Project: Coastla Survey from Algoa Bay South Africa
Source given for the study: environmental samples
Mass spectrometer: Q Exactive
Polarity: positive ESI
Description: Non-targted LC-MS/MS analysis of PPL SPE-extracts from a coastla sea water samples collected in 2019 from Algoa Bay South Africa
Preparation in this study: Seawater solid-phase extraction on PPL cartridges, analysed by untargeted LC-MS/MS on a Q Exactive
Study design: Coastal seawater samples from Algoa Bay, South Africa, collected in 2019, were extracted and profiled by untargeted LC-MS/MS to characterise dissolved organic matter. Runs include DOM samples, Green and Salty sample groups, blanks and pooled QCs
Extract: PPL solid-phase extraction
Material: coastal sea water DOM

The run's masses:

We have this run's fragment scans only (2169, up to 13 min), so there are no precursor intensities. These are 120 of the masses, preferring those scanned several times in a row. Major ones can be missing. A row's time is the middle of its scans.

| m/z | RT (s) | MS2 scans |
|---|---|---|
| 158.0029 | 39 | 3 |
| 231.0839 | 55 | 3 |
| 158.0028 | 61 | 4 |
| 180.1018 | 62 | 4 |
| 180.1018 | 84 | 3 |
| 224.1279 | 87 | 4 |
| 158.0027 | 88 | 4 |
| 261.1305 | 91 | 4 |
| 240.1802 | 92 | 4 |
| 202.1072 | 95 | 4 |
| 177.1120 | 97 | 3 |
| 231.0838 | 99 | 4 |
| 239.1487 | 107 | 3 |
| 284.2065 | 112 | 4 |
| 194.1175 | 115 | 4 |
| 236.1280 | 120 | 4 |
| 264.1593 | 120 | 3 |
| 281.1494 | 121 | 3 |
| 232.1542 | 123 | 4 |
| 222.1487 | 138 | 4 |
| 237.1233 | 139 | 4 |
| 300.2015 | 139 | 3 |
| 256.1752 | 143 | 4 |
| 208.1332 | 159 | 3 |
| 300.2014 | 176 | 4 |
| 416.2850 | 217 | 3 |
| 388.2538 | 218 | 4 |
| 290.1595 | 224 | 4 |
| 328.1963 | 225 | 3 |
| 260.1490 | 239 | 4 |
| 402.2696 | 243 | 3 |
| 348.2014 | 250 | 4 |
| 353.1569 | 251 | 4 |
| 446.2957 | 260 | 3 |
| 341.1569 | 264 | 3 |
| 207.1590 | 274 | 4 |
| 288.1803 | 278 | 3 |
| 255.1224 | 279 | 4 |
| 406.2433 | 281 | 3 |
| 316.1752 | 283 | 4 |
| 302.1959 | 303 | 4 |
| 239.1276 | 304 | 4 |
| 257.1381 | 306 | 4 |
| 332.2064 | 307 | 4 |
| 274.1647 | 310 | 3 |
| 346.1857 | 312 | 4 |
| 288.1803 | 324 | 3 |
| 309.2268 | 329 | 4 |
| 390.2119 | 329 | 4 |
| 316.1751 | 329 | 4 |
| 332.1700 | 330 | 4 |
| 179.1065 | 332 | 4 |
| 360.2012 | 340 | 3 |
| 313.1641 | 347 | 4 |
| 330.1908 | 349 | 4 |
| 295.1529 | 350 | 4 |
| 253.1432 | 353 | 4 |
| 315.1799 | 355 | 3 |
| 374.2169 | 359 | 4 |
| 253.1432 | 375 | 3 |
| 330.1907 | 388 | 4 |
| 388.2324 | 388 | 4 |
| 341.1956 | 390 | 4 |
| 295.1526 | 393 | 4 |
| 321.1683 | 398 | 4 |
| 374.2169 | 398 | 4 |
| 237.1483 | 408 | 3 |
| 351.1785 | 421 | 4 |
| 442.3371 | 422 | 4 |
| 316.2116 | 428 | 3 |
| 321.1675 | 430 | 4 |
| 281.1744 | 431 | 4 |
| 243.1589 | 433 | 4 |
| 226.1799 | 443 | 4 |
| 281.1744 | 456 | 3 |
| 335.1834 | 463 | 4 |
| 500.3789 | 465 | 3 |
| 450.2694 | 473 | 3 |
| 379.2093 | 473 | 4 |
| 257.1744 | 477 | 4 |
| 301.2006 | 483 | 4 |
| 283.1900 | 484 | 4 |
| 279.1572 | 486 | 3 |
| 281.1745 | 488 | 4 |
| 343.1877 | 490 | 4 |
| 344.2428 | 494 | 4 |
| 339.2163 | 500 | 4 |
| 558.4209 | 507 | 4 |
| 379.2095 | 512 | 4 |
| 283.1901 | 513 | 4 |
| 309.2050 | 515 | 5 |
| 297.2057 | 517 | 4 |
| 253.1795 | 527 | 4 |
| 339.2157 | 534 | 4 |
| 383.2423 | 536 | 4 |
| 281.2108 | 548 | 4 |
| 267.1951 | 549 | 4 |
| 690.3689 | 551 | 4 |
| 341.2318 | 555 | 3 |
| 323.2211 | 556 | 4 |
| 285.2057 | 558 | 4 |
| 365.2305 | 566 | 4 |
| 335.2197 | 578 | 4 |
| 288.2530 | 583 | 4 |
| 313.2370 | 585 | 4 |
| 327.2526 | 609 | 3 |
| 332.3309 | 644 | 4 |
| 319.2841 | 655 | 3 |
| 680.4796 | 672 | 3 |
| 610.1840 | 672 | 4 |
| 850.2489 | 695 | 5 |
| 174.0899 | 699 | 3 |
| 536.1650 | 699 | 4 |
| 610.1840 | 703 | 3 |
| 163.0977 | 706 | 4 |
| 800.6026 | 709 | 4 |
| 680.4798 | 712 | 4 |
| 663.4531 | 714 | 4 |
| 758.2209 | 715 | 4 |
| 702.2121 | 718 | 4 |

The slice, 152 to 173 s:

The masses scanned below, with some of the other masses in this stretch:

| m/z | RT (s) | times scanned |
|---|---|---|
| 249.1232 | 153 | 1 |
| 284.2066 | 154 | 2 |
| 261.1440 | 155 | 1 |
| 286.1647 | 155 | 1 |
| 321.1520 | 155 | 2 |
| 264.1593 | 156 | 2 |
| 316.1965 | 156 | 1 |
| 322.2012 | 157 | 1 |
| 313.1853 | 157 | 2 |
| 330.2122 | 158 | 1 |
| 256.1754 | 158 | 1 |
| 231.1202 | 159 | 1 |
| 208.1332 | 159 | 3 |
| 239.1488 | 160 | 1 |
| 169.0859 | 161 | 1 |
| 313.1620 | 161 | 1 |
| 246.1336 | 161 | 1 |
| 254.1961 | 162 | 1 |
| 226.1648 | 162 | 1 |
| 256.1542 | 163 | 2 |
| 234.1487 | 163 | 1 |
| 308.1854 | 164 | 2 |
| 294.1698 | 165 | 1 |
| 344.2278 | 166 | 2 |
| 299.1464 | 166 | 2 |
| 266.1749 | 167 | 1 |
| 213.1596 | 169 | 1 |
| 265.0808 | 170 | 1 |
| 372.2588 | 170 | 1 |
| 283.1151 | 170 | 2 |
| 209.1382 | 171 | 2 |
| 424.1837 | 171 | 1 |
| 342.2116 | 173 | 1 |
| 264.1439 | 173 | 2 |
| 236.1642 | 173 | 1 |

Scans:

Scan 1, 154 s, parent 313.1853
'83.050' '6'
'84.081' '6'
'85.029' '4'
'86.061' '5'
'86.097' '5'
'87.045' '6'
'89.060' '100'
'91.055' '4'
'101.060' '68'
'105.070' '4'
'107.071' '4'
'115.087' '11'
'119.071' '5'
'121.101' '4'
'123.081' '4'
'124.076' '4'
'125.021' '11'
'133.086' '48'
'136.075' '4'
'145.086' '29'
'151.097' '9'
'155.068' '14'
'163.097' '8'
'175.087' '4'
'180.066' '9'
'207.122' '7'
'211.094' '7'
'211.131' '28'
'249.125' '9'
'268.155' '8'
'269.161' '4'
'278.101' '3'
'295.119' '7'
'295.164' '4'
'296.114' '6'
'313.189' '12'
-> Ion C13H29O8+, likely [M+H]+ of C13H28O8; structure open. Confidence 0.94.
Peaks: 83.050 = C5H7O+ | 87.045 = C4H7O2+ | 89.060 = C4H9O2+ | 91.055 = C7H7+ | 101.060 = C5H9O2+ | 105.070 = C8H9+ | 107.071 = C4H11O3+ | 119.071 = C5H11O3+ | 133.086 = C6H13O3+ | 145.086 = C7H13O3+ | 151.097 = C6H15O4+ | 163.097 = C7H15O4+ | 207.122 = C9H19O5+ | 313.189 = C13H29O8+ precursor

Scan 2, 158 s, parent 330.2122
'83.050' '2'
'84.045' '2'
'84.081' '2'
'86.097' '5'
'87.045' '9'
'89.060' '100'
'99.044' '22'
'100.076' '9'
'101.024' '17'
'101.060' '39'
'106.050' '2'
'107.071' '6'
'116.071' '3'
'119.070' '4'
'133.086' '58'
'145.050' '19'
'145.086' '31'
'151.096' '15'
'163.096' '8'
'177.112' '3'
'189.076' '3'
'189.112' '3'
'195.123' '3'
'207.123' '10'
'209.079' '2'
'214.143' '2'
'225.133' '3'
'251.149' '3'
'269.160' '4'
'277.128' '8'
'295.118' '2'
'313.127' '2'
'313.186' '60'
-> Comes out with scan 1, and the two masses fit one molecule, C13H28O8, as [M+H]+ there and [M+NH4]+ here. That would make the ion C13H32NO8+.
Peaks: 87.045 = C4H7O2+ | 89.060 = C4H9O2+ | 99.044 = C5H7O2+ | 101.024 = C4H5O3+ | 101.060 = C5H9O2+ | 107.071 = C4H11O3+ | 119.070 = C5H11O3+ | 133.086 = C6H13O3+ | 145.050 = C6H9O4+ | 145.086 = C7H13O3+ | 151.096 = C6H15O4+ | 163.096 = C7H15O4+ | 313.186 = C13H29O8+
Candidates for C13H28O8 [M+NH4]+, with the chance of each: 0.07 OCCOCCOCCOCC(O)COCCOCCO (in silico) | 0.04 OCCOCCOCCOCCOCC(O)COCCO (in silico) | 0.03 pentaerythritol ethoxylate (3/4 EO/OH), OCCOCC(COCCO)(COCCO)COCCO | 0.86 not listed

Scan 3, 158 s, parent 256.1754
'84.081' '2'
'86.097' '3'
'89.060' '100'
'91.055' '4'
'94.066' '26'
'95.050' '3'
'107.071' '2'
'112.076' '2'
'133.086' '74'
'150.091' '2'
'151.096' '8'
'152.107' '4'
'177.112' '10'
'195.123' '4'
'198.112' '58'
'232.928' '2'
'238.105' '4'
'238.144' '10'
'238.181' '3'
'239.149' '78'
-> Composition C10H26NO6+; not identified further. Confidence 1.00.
Peaks: 89.060 = C4H9O2+ | 91.055 = C7H7+ | 133.086 = C6H13O3+ | 151.096 = C6H15O4+ | 177.112 = C8H17O4+ | 195.123 = C8H19O5+ | 239.149 = C10H23O6+

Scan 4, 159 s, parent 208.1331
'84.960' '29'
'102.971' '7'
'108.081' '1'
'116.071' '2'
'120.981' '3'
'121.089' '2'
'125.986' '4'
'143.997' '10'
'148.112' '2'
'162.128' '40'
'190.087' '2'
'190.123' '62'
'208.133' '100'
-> Composition C12H18NO2+; not identified further. Confidence 1.00.
Peaks: 162.128 = C11H16N+ | 190.123 = C12H16NO+ | 208.133 = C12H18NO2+ precursor

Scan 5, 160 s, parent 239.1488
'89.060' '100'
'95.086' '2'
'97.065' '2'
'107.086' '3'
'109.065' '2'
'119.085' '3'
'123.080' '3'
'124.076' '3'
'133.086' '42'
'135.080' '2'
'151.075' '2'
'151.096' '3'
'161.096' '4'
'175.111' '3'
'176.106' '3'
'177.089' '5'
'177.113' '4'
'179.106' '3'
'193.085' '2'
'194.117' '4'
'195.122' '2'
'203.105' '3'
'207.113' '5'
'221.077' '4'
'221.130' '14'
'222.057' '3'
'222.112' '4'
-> [M+H]+ of C10H22O6; best candidate, uncertain: pentaethylene glycol, OCCOCCOCCOCCOCCO. Confidence 0.52.
Peaks: 89.060 = C4H9O2+ | 133.086 = C6H13O3+
Candidates for C10H22O6 [M+H]+, with the chance of each: 0.52 pentaethylene glycol, OCCOCCOCCOCCOCCO | 0.48 not listed

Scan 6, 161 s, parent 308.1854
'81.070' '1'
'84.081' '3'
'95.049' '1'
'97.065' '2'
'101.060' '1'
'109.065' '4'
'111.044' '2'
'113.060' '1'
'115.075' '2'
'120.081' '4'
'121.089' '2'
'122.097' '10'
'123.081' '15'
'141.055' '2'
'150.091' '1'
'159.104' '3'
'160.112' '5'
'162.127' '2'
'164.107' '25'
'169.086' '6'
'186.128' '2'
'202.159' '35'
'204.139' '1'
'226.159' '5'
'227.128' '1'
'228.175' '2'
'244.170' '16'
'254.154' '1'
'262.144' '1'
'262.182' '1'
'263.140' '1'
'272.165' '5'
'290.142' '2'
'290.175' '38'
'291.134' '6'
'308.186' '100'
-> Ion C17H26NO4+, likely [M+H]+ of C17H25NO4; structure open. Confidence 0.96.
Peaks: 84.081 = C5H10N+ | 97.065 = C6H9O+ | 109.065 = C7H9O+ | 111.044 = C6H7O2+ | 115.075 = C6H11O2+ | 120.081 = C8H10N+ | 122.097 = C8H12N+ | 141.055 = C7H9O3+ | 160.112 = C11H14N+ | 162.127 = C11H16N+ | 164.107 = C10H14NO+ | 169.086 = C9H13O3+ | 186.128 = C13H16N+ | 202.159 = C14H20N+ | 226.159 = C16H20N+ | 228.175 = C16H22N+ | 244.170 = C16H22NO+ | 272.165 = C17H22NO2+ | 290.175 = C17H24NO3+ | 308.186 = C17H26NO4+ precursor

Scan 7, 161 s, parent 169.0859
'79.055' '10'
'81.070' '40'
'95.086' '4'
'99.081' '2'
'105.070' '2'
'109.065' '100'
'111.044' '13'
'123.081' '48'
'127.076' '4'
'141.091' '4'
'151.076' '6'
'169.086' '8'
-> Composition C9H13O3+; not identified further. Confidence 1.00.
Peaks: 79.055 = C6H7+ | 81.070 = C6H9+ | 109.065 = C7H9O+ | 111.044 = C6H7O2+ | 151.076 = C9H11O2+ | 169.086 = C9H13O3+ precursor

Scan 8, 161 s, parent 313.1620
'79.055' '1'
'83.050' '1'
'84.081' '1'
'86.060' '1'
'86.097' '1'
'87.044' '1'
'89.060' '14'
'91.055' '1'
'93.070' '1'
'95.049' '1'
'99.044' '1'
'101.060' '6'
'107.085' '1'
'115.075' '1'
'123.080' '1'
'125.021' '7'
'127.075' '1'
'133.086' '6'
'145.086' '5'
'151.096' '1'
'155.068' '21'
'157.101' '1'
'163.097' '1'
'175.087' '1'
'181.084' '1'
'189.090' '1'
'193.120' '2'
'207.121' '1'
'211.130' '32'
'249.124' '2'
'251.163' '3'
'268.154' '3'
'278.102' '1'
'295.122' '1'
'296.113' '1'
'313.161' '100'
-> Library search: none. Formula candidates: C14H26NaO6+ 0.15. Small ions: 145.086 C7H13O3+, 133.086 C6H13O3+, 101.060 C5H9O2+, 89.060 C4H9O2+. Often a marker: 133.086 (polyethylene glycol unit), 89.060 (polyethylene glycol unit); isomers are possible.

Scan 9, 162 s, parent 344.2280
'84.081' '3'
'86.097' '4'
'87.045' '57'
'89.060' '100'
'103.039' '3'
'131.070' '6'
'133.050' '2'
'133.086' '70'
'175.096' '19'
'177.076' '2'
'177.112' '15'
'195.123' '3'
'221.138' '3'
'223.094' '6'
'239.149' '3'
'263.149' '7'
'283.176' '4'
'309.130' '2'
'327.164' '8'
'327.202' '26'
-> [M+NH4]+ of C14H30O8: heptaethylene glycol, OCCOCCOCCOCCOCCOCCOCCO. Confidence 0.91. Class: Organooxygen compounds.
Peaks: 87.045 = C4H7O2+ | 89.060 = C4H9O2+ (*CCOCCO) | 131.070 = C6H11O3+ | 133.086 = C6H13O3+ (*CCOCCOCCO) | 175.096 = C8H15O4+ | 177.112 = C8H17O4+ (*CCOCCOCCOCCO) | 263.149 = C12H23O6+ | 283.176 = C12H27O7+ (*OCCOCCOCCOCCOCCOCCO) | 327.202 = C14H31O8+
Candidates for C14H30O8 [M+NH4]+, with the chance of each: 0.91 heptaethylene glycol, OCCOCCOCCOCCOCCOCCOCCO | 0.09 not listed

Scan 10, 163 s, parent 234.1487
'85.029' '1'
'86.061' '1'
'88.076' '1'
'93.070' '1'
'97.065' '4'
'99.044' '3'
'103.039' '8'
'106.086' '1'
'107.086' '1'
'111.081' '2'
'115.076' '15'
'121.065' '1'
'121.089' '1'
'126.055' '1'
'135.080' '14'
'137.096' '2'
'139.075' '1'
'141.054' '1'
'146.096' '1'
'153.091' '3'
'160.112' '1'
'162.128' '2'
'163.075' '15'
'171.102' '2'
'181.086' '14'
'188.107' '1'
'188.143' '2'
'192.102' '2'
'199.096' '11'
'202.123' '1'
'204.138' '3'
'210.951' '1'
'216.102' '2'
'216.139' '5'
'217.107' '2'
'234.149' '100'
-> Composition C14H20NO2+; not identified further. Confidence 0.97.
Peaks: 85.029 = C4H5O2+ | 86.061 = C4H8NO+ | 88.076 = C4H10NO+ | 93.070 = C7H9+ | 97.065 = C6H9O+ | 99.044 = C5H7O2+ | 106.086 = C4H12NO2+ | 107.086 = C8H11+ | 111.081 = C7H11O+ | 115.076 = C6H11O2+ | 121.065 = C8H9O+ | 126.055 = C6H8NO2+ | 135.080 = C9H11O+ | 139.075 = C8H11O2+ | 146.096 = C10H12N+ | 153.091 = C9H13O2+ | 160.112 = C11H14N+ | 162.128 = C11H16N+ | 163.075 = C10H11O2+ | 188.107 = C12H14NO+ | 188.143 = C13H18N+ | 192.102 = C11H14NO2+ | 202.123 = C13H16NO+ | 204.138 = C13H18NO+ | 216.139 = C14H18NO+ | 234.149 = C14H20NO2+ precursor

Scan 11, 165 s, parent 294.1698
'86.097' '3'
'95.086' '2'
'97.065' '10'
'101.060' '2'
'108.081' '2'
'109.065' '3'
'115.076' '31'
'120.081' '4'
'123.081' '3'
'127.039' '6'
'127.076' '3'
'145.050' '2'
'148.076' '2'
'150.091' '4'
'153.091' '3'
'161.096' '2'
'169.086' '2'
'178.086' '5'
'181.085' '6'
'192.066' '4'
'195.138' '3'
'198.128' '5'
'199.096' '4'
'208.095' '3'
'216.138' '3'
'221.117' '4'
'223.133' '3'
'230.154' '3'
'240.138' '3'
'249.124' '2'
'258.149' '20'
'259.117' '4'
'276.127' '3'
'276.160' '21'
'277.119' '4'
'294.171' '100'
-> Composition C16H24NO4+; not identified further. Confidence 0.99.
Peaks: 86.097 = C5H12N+ | 95.086 = C7H11+ | 97.065 = C6H9O+ | 101.060 = C5H9O2+ | 108.081 = C7H10N+ | 109.065 = C7H9O+ | 115.076 = C6H11O2+ | 120.081 = C8H10N+ | 127.039 = C6H7O3+ | 127.076 = C7H11O2+ | 145.050 = C6H9O4+ | 148.076 = C9H10NO+ | 150.091 = C9H12NO+ | 153.091 = C9H13O2+ | 161.096 = C11H13O+ | 169.086 = C9H13O3+ | 178.086 = C10H12NO2+ | 181.085 = C10H13O3+ | 192.066 = C10H10NO3+ | 195.138 = C12H19O2+ | 198.128 = C14H16N+ | 199.096 = C10H15O4+ | 216.138 = C14H18NO+ | 221.117 = C13H17O3+ | 223.133 = C13H19O3+ | 230.154 = C15H20NO+ | 240.138 = C16H18NO+ | 258.149 = C16H20NO2+ | 276.160 = C16H22NO3+ | 294.171 = C16H24NO4+ precursor

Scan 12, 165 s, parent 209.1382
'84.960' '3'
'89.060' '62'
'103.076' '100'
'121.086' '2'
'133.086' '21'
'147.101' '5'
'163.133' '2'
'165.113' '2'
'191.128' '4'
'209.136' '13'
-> Composition C9H21O5+; not identified further. Confidence 1.00.
Peaks: 89.060 = C4H9O2+ | 103.076 = C5H11O2+ | 133.086 = C6H13O3+ | 147.101 = C7H15O3+ | 191.128 = C9H19O4+

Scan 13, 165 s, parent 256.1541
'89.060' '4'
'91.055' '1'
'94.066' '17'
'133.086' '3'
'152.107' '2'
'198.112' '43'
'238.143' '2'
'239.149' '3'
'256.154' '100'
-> Composition C13H22NO4+; not identified further. Confidence 0.99.
Peaks: 89.060 = C4H9O2+ | 94.066 = C6H8N+ | 133.086 = C6H13O3+ | 152.107 = C9H14NO+ | 198.112 = C10H16NO3+ | 256.154 = C13H22NO4+ precursor

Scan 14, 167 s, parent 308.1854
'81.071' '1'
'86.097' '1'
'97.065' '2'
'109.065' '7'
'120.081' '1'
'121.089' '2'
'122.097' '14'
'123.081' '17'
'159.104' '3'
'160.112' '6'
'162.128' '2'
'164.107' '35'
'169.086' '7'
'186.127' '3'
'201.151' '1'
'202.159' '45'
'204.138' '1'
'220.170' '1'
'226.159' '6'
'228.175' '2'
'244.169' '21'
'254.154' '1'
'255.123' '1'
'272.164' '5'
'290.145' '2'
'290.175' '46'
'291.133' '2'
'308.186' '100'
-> Ion C17H26NO4+, likely [M+H]+ of C17H25NO4; structure open. Confidence 0.97.
Peaks: 109.065 = C7H9O+ | 122.097 = C8H12N+ | 160.112 = C11H14N+ | 164.107 = C10H14NO+ | 169.086 = C9H13O3+ | 186.127 = C13H16N+ | 202.159 = C14H20N+ | 226.159 = C16H20N+ | 244.169 = C16H22NO+ | 272.164 = C17H22NO2+ | 290.175 = C17H24NO3+ | 308.186 = C17H26NO4+ precursor

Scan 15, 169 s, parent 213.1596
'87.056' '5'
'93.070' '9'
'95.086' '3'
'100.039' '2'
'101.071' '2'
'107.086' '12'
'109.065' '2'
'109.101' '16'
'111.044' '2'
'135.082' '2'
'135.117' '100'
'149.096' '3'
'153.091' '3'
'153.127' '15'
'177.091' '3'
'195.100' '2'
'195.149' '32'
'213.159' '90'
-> Composition C11H21N2O2+; not identified further. Confidence 0.99.
Peaks: 87.056 = C3H7N2O+ | 93.070 = C7H9+ | 107.086 = C8H11+ | 109.101 = C8H13+ | 135.117 = C10H15+ | 153.127 = C10H17O+ | 195.149 = C11H19N2O+ | 213.159 = C11H21N2O2+ precursor

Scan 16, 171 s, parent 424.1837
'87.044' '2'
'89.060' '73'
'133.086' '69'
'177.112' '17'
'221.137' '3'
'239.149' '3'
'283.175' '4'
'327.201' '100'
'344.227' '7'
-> [M+NH4]+ of C14H30O11S; best candidate, uncertain: O=S(=O)(O)OCCOCCOCCOCCOCCOCCOCCO. Confidence 0.69.
Peaks: 89.060 = C4H9O2+ | 133.086 = C6H13O3+ | 177.112 = C8H17O4+ | 283.175 = C12H27O7+ | 327.201 = C14H31O8+
Candidates for C14H30O11S [M+NH4]+, with the chance of each: 0.69 O=S(=O)(O)OCCOCCOCCOCCOCCOCCOCCO | 0.31 not listed

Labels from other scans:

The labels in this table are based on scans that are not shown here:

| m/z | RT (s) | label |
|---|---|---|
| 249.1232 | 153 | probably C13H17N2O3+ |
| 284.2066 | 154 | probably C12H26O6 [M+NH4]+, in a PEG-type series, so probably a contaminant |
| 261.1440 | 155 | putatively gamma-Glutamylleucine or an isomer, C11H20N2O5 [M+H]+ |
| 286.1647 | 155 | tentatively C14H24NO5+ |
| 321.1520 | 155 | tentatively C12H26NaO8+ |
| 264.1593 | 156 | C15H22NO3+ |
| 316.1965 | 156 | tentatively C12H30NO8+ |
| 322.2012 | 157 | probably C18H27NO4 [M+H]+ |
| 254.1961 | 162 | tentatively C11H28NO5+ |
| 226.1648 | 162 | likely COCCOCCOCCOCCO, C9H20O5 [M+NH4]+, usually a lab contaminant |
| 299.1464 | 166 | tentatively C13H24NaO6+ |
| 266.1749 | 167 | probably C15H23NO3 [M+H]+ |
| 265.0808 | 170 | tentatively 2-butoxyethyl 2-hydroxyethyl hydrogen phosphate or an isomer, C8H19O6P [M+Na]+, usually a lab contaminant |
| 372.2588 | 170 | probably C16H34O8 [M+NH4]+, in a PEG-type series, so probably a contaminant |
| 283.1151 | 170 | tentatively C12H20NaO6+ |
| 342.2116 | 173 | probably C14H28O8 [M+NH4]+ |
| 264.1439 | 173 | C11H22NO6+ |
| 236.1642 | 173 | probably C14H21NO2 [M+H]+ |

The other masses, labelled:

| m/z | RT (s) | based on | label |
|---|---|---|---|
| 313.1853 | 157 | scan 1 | probably C13H28O8 [M+H]+ |
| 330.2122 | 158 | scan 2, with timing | probably [M+NH4]+ of the molecule that gives 313.1853 (C13H28O8) |
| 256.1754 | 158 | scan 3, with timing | probably [M+NH4]+ of the molecule that gives 239.1488 (tentatively pentaethylene glycol), usually a lab contaminant |
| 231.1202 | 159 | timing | probably [M+Na]+ of the molecule that gives 226.1648 (likely COCCOCCOCCOCCO), usually a lab contaminant |
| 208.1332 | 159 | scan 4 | C12H18NO2+ |
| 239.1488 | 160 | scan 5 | tentatively pentaethylene glycol, C10H22O6 [M+H]+, usually a lab contaminant |
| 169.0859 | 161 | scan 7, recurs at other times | C9H13O3+ (perhaps background, or a peak's tail) |
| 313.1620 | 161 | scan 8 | unlabelled |
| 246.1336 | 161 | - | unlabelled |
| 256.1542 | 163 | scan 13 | C13H22NO4+ |
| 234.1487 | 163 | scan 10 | C14H20NO2+ |
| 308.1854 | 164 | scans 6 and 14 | probably C17H25NO4 [M+H]+ |
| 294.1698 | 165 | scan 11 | C16H24NO4+ |
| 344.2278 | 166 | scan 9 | heptaethylene glycol, C14H30O8 [M+NH4]+, usually a lab contaminant |
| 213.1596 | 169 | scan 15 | C11H21N2O2+ |
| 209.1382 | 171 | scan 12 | C9H21O5+ |
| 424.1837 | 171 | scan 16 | tentatively O=S(=O)(O)OCCOCCOCCOCCOCCOCCOCCO, C14H30O11S [M+NH4]+, usually a lab contaminant |

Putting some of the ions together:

- At 157 s, 2 masses probably come from one molecule, C13H28O8: 313.1853 [M+H]+ and 330.2122 [M+NH4]+.
- At 160 s, 2 masses probably come from one molecule, tentatively pentaethylene glycol (C10H22O6), usually a lab contaminant: 239.1488 [M+H]+ and 256.1754 [M+NH4]+.
- At 162 s, 2 masses probably come from one molecule, likely COCCOCCOCCOCCO (C9H20O5), usually a lab contaminant: 226.1648 [M+NH4]+ and 231.1202 [M+Na]+.